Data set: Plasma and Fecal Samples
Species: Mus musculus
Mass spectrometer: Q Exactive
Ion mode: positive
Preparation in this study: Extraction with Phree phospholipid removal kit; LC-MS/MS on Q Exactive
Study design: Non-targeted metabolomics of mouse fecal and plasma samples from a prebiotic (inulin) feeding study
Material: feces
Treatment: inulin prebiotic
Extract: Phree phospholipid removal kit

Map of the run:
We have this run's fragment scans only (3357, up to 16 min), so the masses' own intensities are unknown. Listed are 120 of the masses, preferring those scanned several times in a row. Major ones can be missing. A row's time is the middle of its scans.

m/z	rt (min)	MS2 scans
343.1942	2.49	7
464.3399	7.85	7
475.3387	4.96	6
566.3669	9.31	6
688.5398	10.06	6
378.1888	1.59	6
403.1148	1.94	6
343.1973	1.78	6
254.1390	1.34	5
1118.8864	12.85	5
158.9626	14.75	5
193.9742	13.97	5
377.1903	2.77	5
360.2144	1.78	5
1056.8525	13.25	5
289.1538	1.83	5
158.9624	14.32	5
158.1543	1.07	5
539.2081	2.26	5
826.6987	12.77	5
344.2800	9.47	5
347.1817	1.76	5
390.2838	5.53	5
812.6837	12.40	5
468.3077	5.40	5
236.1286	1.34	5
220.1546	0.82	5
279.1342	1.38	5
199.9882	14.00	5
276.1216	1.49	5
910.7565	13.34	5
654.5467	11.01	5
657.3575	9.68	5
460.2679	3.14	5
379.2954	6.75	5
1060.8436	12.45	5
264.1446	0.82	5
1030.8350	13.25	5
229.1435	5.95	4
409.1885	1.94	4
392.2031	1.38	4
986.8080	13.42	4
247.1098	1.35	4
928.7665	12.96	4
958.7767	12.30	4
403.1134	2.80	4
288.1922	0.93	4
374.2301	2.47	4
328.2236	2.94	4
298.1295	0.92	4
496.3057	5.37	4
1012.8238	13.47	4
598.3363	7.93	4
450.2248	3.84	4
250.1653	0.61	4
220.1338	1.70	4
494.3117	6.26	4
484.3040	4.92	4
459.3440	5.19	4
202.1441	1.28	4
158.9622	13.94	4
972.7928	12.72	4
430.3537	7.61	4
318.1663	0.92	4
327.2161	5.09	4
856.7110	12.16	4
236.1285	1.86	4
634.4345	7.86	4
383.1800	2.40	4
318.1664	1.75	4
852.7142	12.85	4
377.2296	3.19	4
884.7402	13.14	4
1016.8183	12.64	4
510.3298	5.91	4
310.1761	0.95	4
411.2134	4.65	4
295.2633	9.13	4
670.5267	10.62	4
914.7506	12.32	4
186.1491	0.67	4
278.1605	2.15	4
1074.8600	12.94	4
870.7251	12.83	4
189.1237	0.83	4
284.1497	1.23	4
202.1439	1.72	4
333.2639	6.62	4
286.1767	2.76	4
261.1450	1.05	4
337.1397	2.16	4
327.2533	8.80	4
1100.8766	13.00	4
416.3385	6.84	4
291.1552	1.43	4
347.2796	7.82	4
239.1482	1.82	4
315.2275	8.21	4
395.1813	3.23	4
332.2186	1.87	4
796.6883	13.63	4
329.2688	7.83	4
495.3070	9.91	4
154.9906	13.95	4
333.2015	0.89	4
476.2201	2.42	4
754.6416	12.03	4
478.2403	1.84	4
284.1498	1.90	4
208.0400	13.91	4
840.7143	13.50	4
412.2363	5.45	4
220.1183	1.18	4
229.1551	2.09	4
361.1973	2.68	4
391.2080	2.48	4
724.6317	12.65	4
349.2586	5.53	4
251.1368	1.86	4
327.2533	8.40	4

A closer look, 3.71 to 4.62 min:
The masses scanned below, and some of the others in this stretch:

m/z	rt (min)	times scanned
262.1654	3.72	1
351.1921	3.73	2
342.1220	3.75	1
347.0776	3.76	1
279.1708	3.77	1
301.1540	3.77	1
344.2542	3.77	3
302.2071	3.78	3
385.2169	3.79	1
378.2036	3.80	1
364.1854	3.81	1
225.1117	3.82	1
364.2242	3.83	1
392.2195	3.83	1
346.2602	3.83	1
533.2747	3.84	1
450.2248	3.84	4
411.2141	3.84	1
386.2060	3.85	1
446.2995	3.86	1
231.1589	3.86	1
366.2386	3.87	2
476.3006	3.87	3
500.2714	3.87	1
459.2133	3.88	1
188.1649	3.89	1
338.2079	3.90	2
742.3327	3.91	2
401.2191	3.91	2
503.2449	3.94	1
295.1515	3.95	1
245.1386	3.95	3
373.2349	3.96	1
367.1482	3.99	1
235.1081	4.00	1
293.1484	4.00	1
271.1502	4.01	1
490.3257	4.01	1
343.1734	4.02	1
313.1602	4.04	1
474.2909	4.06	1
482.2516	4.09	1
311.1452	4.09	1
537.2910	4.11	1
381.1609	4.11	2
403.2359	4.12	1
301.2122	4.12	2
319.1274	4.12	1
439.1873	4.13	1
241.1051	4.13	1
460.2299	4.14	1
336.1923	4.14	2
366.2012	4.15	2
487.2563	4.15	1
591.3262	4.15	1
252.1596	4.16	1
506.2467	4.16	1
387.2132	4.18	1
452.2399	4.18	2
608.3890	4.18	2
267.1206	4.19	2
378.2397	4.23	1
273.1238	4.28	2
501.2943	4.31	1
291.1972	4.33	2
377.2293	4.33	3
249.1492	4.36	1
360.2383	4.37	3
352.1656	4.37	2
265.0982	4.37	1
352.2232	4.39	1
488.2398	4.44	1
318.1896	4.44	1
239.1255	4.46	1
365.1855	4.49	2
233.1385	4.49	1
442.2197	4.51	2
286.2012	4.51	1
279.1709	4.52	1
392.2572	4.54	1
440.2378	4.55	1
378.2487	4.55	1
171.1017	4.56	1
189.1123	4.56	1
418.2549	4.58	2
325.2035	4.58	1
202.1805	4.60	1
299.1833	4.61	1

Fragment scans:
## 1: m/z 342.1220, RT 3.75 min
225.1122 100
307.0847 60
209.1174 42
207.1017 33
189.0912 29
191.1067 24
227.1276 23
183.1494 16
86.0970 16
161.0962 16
Best ion formula, uncertain: C12H24NO8S+. Much of the strong signal is not assigned to this ion.

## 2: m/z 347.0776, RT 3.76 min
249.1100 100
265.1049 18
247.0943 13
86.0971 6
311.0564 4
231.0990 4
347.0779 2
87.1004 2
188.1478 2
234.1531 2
By mass alone: 86.0971 C5H12N+.

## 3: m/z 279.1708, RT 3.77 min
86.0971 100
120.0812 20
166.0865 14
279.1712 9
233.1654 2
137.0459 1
Likely H-Leu-Phe-OH, CC(C)CC(N)C(=O)NC(Cc1ccccc1)C(=O)O or a close isomer (C15H22N2O3, [M+H]+).
Candidates for C15H22N2O3 [M+H]+, with the chance of each: H-Leu-Phe-OH, CC(C)CC(N)C(=O)NC(Cc1ccccc1)C(=O)O 0.28; H-Ile-Phe, CCC(C)C(N)C(=O)NC(Cc1ccccc1)C(=O)O 0.06; other 0.66
Assigned peaks: m/z 279.1712 C15H23N2O3+ precursor; m/z 166.0865 C9H12NO2+; m/z 120.0812 C8H10N+; m/z 86.0971 C5H12N+

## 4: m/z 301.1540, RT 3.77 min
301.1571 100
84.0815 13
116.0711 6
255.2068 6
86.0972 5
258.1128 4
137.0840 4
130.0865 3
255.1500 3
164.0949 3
C17H21N2O3+; most likely C17H20N2O3 as [M+H]+. No structure assigned. This scan alone may not settle the call.
Assigned peaks: m/z 301.1571 C17H21N2O3+ precursor; m/z 258.1128 C15H16NO3+; m/z 255.1500 C16H19N2O+; m/z 164.0949 C9H12N2O+•; m/z 137.0840 C8H11NO+•; m/z 130.0865 C6H12NO2+; m/z 116.0711 C5H10NO2+; m/z 86.0972 C5H12N+; m/z 84.0815 C5H10N+

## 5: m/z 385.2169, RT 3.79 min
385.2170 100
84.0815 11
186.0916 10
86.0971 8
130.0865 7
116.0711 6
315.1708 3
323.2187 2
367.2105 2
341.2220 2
By mass alone: 116.0711 C5H10NO2+, 86.0971 C5H12N+, 84.0815 C5H10N+.

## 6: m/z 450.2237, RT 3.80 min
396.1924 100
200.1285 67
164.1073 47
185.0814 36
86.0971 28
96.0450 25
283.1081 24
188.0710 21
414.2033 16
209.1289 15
C22H32N3O7+; most likely C22H31N3O7 as [M+H]+. No structure assigned.
Assigned peaks: m/z 414.2033 C22H28N3O5+; m/z 396.1924 C22H26N3O4+; m/z 209.1289 C11H17N2O2+; m/z 200.1285 C10H18NO3+; m/z 188.0710 C11H10NO2+; m/z 185.0814 C9H13O4+; m/z 164.1073 C10H14NO+; m/z 96.0450 C5H6NO+; m/z 86.0971 C5H12N+

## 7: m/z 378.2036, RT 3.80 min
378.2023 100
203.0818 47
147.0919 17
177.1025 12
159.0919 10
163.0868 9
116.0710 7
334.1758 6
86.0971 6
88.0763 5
Best ion formula, uncertain: C19H28N3O5+. The call may need more than this one scan.
Candidates for C19H27N3O5 [M+H]+, with the chance of each: Tyr-Pro-Val, CC(C)C(NC(=O)C1CCCN1C(=O)C(N)Cc1ccc(O)cc1)C(=O)O 0.33; other 0.67
Assigned peaks: m/z 378.2023 C19H28N3O5+ precursor; m/z 334.1758 C17H24N3O4+; m/z 203.0818 C11H11N2O2+; m/z 177.1025 C10H13N2O+; m/z 163.0868 C9H11N2O+; m/z 159.0919 C10H11N2+; m/z 147.0919 C9H11N2+; m/z 116.0710 C5H10NO2+; m/z 88.0763 C4H10NO+; m/z 86.0971 C5H12N+

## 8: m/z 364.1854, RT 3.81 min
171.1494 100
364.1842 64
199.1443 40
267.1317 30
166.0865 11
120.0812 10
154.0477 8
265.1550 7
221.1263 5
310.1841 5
C16H27N3NaO5+; most likely C16H27N3O5 as [M+Na]+. No structure assigned. This ion alone may not settle the call.
Assigned peaks: m/z 364.1842 C16H27N3NaO5+ precursor; m/z 267.1317 C11H20N2NaO4+; m/z 265.1550 C14H21N2O3+; m/z 221.1263 C10H18N2NaO2+; m/z 199.1443 C10H19N2O2+; m/z 171.1494 C9H19N2O+; m/z 166.0865 C9H12NO2+; m/z 154.0477 C5H9NNaO3+; m/z 120.0812 C8H10N+

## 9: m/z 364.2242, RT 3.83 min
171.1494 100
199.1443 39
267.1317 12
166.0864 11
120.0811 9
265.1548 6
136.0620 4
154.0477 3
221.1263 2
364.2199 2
Likely Val-Val-Phe, CC(C)C(N)C(=O)NC(C(=O)NC(Cc1ccccc1)C(=O)O)C(C)C or a close isomer (C19H29N3O4, [M+H]+). Class: Polypeptides.
Assigned peaks: m/z 364.2199 C19H30N3O4+ precursor; m/z 265.1548 C14H21N2O3+; m/z 199.1443 C10H19N2O2+; m/z 171.1494 C9H19N2O+; m/z 166.0864 C9H12NO2+; m/z 120.0811 C8H10N+

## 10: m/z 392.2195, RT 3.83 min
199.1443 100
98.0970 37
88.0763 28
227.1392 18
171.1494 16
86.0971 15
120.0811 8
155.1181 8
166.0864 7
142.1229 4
Best ion formula, uncertain: C20H30N3O5+.
Assigned peaks: m/z 227.1392 C11H19N2O3+; m/z 199.1443 C10H19N2O2+; m/z 171.1494 C9H19N2O+; m/z 166.0864 C9H12NO2+; m/z 155.1181 C8H15N2O+; m/z 142.1229 C8H16NO+; m/z 120.0811 C8H10N+; m/z 98.0970 C6H12N+; m/z 88.0763 C4H10NO+; m/z 86.0971 C5H12N+

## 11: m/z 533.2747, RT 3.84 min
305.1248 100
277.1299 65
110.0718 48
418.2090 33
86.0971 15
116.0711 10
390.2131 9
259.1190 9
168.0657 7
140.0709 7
By mass alone: 116.0711 C5H10NO2+, 86.0971 C5H12N+.

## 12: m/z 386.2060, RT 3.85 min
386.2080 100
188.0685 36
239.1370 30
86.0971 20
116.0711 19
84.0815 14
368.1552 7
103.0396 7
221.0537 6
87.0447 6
Appears at about the same time as scan 9, and the two masses fit one molecule, C19H29N3O4, as [M+H]+ there and [M+Na]+ here. Tentatively Val-Val-Phe, CC(C)C(N)C(=O)NC(C(=O)NC(Cc1ccccc1)C(=O)O)C(C)C or a related isomer (C19H29N3O4, [M+Na]+). Class: Polypeptides.
Candidates for C19H29N3O4 [M+Na]+, with the chance of each: Val-Val-Phe, CC(C)C(N)C(=O)NC(C(=O)NC(Cc1ccccc1)C(=O)O)C(C)C 0.35; other 0.65
Assigned peaks: m/z 386.2080 C19H29N3NaO4+ precursor; m/z 239.1370 C10H20N2NaO3+; m/z 221.0537 C8H10N2NaO4+; m/z 188.0685 C9H11NNaO2+; m/z 116.0711 C5H10NO2+; m/z 103.0396 C4H7O3+; m/z 87.0447 C4H7O2+; m/z 86.0971 C5H12N+; m/z 84.0815 C5H10N+

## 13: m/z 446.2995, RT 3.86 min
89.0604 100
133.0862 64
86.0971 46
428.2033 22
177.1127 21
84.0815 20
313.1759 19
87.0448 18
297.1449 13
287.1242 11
By mass alone: 133.0862 C6H13O3+, 89.0604 C4H9O2+, 87.0448 C4H7O2+, 86.0971 C5H12N+, 84.0815 C5H10N+.

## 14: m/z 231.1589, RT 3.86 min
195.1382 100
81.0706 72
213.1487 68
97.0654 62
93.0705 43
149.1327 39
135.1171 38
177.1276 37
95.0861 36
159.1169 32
Neutral losses: H2O to 213.1487, 2 H2O to 195.1382, 3 H2O to 177.1276. By mass alone: 97.0654 C6H9O+, 95.0861 C7H11+, 81.0706 C6H9+.

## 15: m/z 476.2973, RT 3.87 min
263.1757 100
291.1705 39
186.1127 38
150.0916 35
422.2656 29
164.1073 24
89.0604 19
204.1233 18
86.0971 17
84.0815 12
Neutral losses: 3 H2O to 422.2656. By mass alone: 89.0604 C4H9O2+, 86.0971 C5H12N+, 84.0815 C5H10N+.

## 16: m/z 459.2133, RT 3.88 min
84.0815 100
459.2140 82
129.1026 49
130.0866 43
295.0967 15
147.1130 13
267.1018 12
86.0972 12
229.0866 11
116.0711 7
Best ion formula, uncertain: C24H31N2O7+.
Assigned peaks: m/z 459.2140 C24H31N2O7+ precursor; m/z 295.0967 C18H15O4+; m/z 267.1018 C17H15O3+; m/z 229.0866 C14H13O3+; m/z 147.1130 C6H15N2O2+; m/z 130.0866 C6H12NO2+; m/z 129.1026 C6H13N2O+; m/z 116.0711 C5H10NO2+; m/z 86.0972 C5H12N+; m/z 84.0815 C5H10N+

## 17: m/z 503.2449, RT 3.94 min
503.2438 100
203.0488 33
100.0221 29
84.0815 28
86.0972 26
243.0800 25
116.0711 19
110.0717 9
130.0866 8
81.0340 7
By mass alone: 130.0866 C6H12NO2+, 116.0711 C5H10NO2+, 86.0972 C5H12N+, 84.0815 C5H10N+, 81.0340 C5H5O+.

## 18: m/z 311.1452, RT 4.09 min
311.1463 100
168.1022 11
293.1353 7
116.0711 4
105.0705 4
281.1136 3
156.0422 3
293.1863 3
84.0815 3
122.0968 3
Ranked ion formulas (unconfirmed): C11H23N2O8+ 0.50. If right, neutral C11H22N2O8, [M+H]+. Under C11H23N2O8+: fragments: 293.1353 C11H21N2O7+, 168.1022 C9H14NO2+, 122.0968 C8H12N+, 116.0711 C5H10NO2+, 105.0705 C8H9+, 84.0815 C5H10N+. Neutral losses: H2O to 293.1353.

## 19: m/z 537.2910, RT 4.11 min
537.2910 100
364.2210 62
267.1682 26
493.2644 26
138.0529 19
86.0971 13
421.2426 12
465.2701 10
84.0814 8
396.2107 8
By mass alone: 86.0971 C5H12N+, 84.0814 C5H10N+.

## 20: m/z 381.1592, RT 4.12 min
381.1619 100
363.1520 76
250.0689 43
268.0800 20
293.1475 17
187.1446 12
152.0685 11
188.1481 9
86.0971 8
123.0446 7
By mass alone: 123.0446 C7H7O2+, 86.0971 C5H12N+.

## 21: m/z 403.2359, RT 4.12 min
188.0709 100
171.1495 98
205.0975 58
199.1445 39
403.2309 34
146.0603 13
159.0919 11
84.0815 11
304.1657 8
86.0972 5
C21H31N4O4+; most likely C21H30N4O4 as [M+H]+. No structure assigned.
Assigned peaks: m/z 403.2309 C21H31N4O4+ precursor; m/z 304.1657 C16H22N3O3+; m/z 205.0975 C11H13N2O2+; m/z 199.1445 C10H19N2O2+; m/z 188.0709 C11H10NO2+; m/z 171.1495 C9H19N2O+; m/z 159.0919 C10H11N2+; m/z 146.0603 C9H8NO+; m/z 86.0972 C5H12N+; m/z 84.0815 C5H10N+

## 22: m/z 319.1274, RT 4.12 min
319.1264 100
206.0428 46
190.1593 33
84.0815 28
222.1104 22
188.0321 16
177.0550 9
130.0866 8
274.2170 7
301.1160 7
C14H20N2NaO5+; most likely C14H20N2O5 as [M+Na]+. No structure assigned. Class: Carboxylic acids and derivatives. This scan alone may not settle the call.
Assigned peaks: m/z 319.1264 C14H20N2NaO5+ precursor; m/z 301.1160 C14H18N2NaO4+; m/z 222.1104 C10H17NNaO3+; m/z 206.0428 C8H9NNaO4+; m/z 188.0321 C8H7NNaO3+; m/z 177.0550 C10H9O3+; m/z 130.0866 C6H12NO2+; m/z 84.0815 C5H10N+

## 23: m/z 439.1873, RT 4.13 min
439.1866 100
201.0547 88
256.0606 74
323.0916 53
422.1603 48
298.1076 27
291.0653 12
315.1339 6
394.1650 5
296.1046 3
C24H27N2O6+; most likely C24H26N2O6 as [M+H]+. No structure assigned.
Assigned peaks: m/z 439.1866 C24H27N2O6+ precursor; m/z 422.1603 C24H24NO6+; m/z 394.1650 C23H24NO5+; m/z 323.0916 C19H15O5+; m/z 315.1339 C17H19N2O4+; m/z 298.1076 C17H16NO4+; m/z 291.0653 C18H11O4+; m/z 256.0606 C14H10NO4+; m/z 201.0547 C12H9O3+

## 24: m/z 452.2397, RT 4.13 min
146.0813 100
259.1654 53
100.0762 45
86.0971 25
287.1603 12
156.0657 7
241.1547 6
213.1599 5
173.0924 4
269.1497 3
C22H34N3O7+; most likely C22H33N3O7 as [M+H]+. No structure assigned.
Assigned peaks: m/z 287.1603 C13H23N2O5+; m/z 259.1654 C12H23N2O4+; m/z 241.1547 C12H21N2O3+; m/z 213.1599 C11H21N2O2+; m/z 156.0657 C7H10NO3+; m/z 146.0813 C6H12NO3+; m/z 100.0762 C5H10NO+; m/z 86.0971 C5H12N+

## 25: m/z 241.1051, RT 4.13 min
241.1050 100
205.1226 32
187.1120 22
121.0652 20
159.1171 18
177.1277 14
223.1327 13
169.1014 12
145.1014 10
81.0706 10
By mass alone: 169.1014 C13H13+, 81.0706 C6H9+.

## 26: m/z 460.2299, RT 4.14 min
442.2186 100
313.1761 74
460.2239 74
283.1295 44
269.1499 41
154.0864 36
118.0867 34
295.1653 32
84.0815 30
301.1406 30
Ranked ion formulas (unconfirmed): C20H34N3O9+ 0.73. If right, neutral C20H33N3O9, [M+H]+. Under C20H34N3O9+: peaks explained: 442.2186 C20H32N3O8+, 313.1761 C15H25N2O5+, 301.1406 C13H21N2O6+, 295.1653 C15H23N2O4+, 283.1295 C13H19N2O5+, 269.1499 C13H21N2O4+, 154.0864 C8H12NO2+, 118.0867 C5H12NO2+, 84.0815 C5H10N+.

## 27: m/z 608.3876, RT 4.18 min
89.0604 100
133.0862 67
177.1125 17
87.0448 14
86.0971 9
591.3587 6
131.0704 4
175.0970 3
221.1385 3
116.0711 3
The ion is C26H58NO14+.
Assigned peaks: m/z 591.3587 C26H55O14+; m/z 177.1125 C8H17O4+; m/z 133.0862 C6H13O3+; m/z 131.0704 C6H11O3+; m/z 89.0604 C4H9O2+; m/z 87.0448 C4H7O2+

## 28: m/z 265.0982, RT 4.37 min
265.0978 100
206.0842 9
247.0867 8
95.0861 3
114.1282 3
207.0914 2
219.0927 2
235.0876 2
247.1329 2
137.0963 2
Best ion formula, uncertain: C16H13N2O2+. The call may need more than this one scan.
Candidates for C16H12N2O2 [M+H]+, with the chance of each: Perlolyrine, OCc1ccc(-c2nccc3c2[nH]c2ccccc23)o1 0.19; other 0.81
Assigned peaks: m/z 265.0978 C16H13N2O2+ precursor; m/z 247.0867 C16H11N2O+; m/z 235.0876 C15H11N2O+; m/z 219.0927 C15H11N2+; m/z 207.0914 C14H11N2+; m/z 206.0842 C14H10N2+•

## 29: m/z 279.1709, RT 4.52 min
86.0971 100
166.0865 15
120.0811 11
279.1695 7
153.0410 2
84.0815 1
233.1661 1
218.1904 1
Likely H-Leu-Phe-OH, CC(C)CC(N)C(=O)NC(Cc1ccccc1)C(=O)O or a close isomer (C15H22N2O3, [M+H]+).
Candidates for C15H22N2O3 [M+H]+, with the chance of each: H-Leu-Phe-OH, CC(C)CC(N)C(=O)NC(Cc1ccccc1)C(=O)O 0.26; H-Ile-Phe, CCC(C)C(N)C(=O)NC(Cc1ccccc1)C(=O)O 0.06; other 0.68
Assigned peaks: m/z 279.1695 C15H23N2O3+ precursor; m/z 166.0865 C9H12NO2+; m/z 120.0811 C8H10N+; m/z 86.0971 C5H12N+

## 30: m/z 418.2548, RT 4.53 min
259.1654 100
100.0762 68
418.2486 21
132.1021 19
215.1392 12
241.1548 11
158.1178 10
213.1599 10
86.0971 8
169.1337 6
Best ion formula, uncertain: C19H36N3O7+.
Assigned peaks: m/z 259.1654 C12H23N2O4+; m/z 241.1548 C12H21N2O3+; m/z 215.1392 C10H19N2O3+; m/z 213.1599 C11H21N2O2+; m/z 169.1337 C9H17N2O+; m/z 158.1178 C8H16NO2+; m/z 132.1021 C6H14NO2+; m/z 100.0762 C5H10NO+; m/z 86.0971 C5H12N+

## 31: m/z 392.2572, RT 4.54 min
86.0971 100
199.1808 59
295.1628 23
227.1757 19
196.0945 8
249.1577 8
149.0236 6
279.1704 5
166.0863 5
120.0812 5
Tentatively Leu-Leu-Phe, CC(C)CC(N)C(=O)NC(CC(C)C)C(=O)NC(Cc1ccccc1)C(=O)O or a related isomer (C21H33N3O4, [M+H]+).
Candidates for C21H33N3O4 [M+H]+, with the chance of each: Leu-Leu-Phe, CC(C)CC(N)C(=O)NC(CC(C)C)C(=O)NC(Cc1ccccc1)C(=O)O 0.21; Ile-Leu-Phe, CCC(C)C(N)C(=O)NC(CC(C)C)C(=O)NC(Cc1ccccc1)C(=O)O 0.05; Leu-Ile-Phe, CCC(C)C(NC(=O)C(N)CC(C)C)C(=O)NC(Cc1ccccc1)C(=O)O 0.05; Ile-Ile-Phe, CCC(C)C(N)C(=O)NC(C(=O)NC(Cc1ccccc1)C(=O)O)C(C)CC 0.04; other 0.65
Assigned peaks: m/z 279.1704 C15H23N2O3+; m/z 227.1757 C12H23N2O2+; m/z 199.1808 C11H23N2O+; m/z 166.0863 C9H12NO2+; m/z 149.0236 C8H5O3+; m/z 120.0812 C8H10N+; m/z 86.0971 C5H12N+

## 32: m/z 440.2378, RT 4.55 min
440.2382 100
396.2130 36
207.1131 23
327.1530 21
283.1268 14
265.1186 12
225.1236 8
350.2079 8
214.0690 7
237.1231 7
No annotation.

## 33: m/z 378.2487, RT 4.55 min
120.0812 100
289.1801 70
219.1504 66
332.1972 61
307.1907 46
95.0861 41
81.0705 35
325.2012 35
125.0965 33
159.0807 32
Best ion formula, uncertain: C18H36NO7+.
Assigned peaks: m/z 325.2012 C18H29O5+; m/z 307.1907 C18H27O4+; m/z 289.1801 C18H25O3+; m/z 159.0807 C11H11O+; m/z 125.0965 C8H13O+; m/z 95.0861 C7H11+; m/z 81.0705 C6H9+

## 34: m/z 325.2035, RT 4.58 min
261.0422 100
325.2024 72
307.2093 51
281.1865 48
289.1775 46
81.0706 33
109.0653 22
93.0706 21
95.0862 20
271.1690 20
By mass alone: 109.0653 C7H9O+, 95.0862 C7H11+, 93.0706 C7H9+, 81.0706 C6H9+.

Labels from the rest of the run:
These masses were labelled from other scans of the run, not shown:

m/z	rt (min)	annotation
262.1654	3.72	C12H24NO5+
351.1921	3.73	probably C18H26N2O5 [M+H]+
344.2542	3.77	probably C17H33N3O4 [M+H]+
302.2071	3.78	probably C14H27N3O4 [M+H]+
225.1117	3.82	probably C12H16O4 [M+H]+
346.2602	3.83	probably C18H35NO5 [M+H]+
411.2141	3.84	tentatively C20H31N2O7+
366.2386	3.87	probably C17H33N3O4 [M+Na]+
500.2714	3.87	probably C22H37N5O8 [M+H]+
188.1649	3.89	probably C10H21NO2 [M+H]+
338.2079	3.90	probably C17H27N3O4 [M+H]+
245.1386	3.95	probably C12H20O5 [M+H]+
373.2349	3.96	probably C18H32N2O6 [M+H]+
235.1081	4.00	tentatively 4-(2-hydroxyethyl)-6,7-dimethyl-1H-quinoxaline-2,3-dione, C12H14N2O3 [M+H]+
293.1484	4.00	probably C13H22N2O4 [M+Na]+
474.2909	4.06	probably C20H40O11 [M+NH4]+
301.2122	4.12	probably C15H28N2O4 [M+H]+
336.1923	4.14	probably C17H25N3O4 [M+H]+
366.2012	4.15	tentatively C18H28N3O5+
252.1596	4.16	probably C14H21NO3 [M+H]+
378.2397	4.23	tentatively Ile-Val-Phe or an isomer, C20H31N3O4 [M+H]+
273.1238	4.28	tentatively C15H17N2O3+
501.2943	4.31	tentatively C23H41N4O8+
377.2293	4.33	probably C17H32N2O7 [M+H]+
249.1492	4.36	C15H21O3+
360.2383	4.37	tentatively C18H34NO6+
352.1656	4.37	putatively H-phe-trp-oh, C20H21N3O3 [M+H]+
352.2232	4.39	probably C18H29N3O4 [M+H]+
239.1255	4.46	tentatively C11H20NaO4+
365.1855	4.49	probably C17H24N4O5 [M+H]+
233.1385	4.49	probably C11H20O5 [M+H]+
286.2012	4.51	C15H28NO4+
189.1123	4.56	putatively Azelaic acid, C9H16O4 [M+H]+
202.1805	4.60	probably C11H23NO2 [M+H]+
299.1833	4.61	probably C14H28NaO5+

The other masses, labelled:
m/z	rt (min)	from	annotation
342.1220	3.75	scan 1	tentatively C12H24NO8S+ (the spectrum may be mixed)
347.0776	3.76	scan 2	unassigned
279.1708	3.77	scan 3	likely H-Leu-Phe-OH or an isomer, C15H22N2O3 [M+H]+
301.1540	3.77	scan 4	probably C17H20N2O3 [M+H]+
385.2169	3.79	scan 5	unassigned
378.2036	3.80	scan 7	tentatively C19H28N3O5+
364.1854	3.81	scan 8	probably C16H27N3O5 [M+Na]+
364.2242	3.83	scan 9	likely Val-Val-Phe or an isomer, C19H29N3O4 [M+H]+
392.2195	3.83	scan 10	tentatively C20H30N3O5+
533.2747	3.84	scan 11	unassigned
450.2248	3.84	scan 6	probably C22H31N3O7 [M+H]+
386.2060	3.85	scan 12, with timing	probably [M+Na]+ of the molecule that gives 364.2242 (likely Val-Val-Phe or an isomer)
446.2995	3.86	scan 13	unassigned
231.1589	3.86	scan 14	unassigned
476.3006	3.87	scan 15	unassigned
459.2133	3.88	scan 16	tentatively C24H31N2O7+
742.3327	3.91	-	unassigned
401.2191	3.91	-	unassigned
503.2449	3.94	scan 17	unassigned
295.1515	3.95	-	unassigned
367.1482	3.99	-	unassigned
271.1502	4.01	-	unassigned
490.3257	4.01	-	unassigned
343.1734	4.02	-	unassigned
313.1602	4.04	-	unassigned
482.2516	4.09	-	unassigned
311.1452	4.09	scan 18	unassigned
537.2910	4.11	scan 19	unassigned
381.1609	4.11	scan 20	unassigned
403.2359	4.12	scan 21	probably C21H30N4O4 [M+H]+
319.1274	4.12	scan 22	probably C14H20N2O5 [M+Na]+
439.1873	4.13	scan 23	probably C24H26N2O6 [M+H]+
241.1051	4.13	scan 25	unassigned
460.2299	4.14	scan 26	unassigned
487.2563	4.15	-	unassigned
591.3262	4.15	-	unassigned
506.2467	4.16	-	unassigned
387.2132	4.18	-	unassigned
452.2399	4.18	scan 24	probably C22H33N3O7 [M+H]+
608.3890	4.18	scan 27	C26H58NO14+
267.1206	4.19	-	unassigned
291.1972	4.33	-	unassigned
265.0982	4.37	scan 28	tentatively C16H13N2O2+
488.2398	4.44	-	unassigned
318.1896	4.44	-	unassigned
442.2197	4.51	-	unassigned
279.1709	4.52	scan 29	likely H-Leu-Phe-OH or an isomer, C15H22N2O3 [M+H]+
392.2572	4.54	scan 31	tentatively Leu-Leu-Phe or an isomer, C21H33N3O4 [M+H]+
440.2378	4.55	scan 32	unassigned
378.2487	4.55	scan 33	tentatively C18H36NO7+
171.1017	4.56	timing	probably [M+H-H2O]+ of the molecule that gives 189.1123 (putatively Azelaic acid)
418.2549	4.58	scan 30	tentatively C19H36N3O7+
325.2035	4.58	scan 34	unassigned

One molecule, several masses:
- At 3.83 min, 2 masses probably come from one molecule, likely Val-Val-Phe or an isomer (C19H29N3O4): 364.2242 [M+H]+ and 386.2060 [M+Na]+.
- At 4.56 min, 2 masses probably come from one molecule, putatively Azelaic acid (C9H16O4): 189.1123 [M+H]+ and 171.1017 [M+H-H2O]+.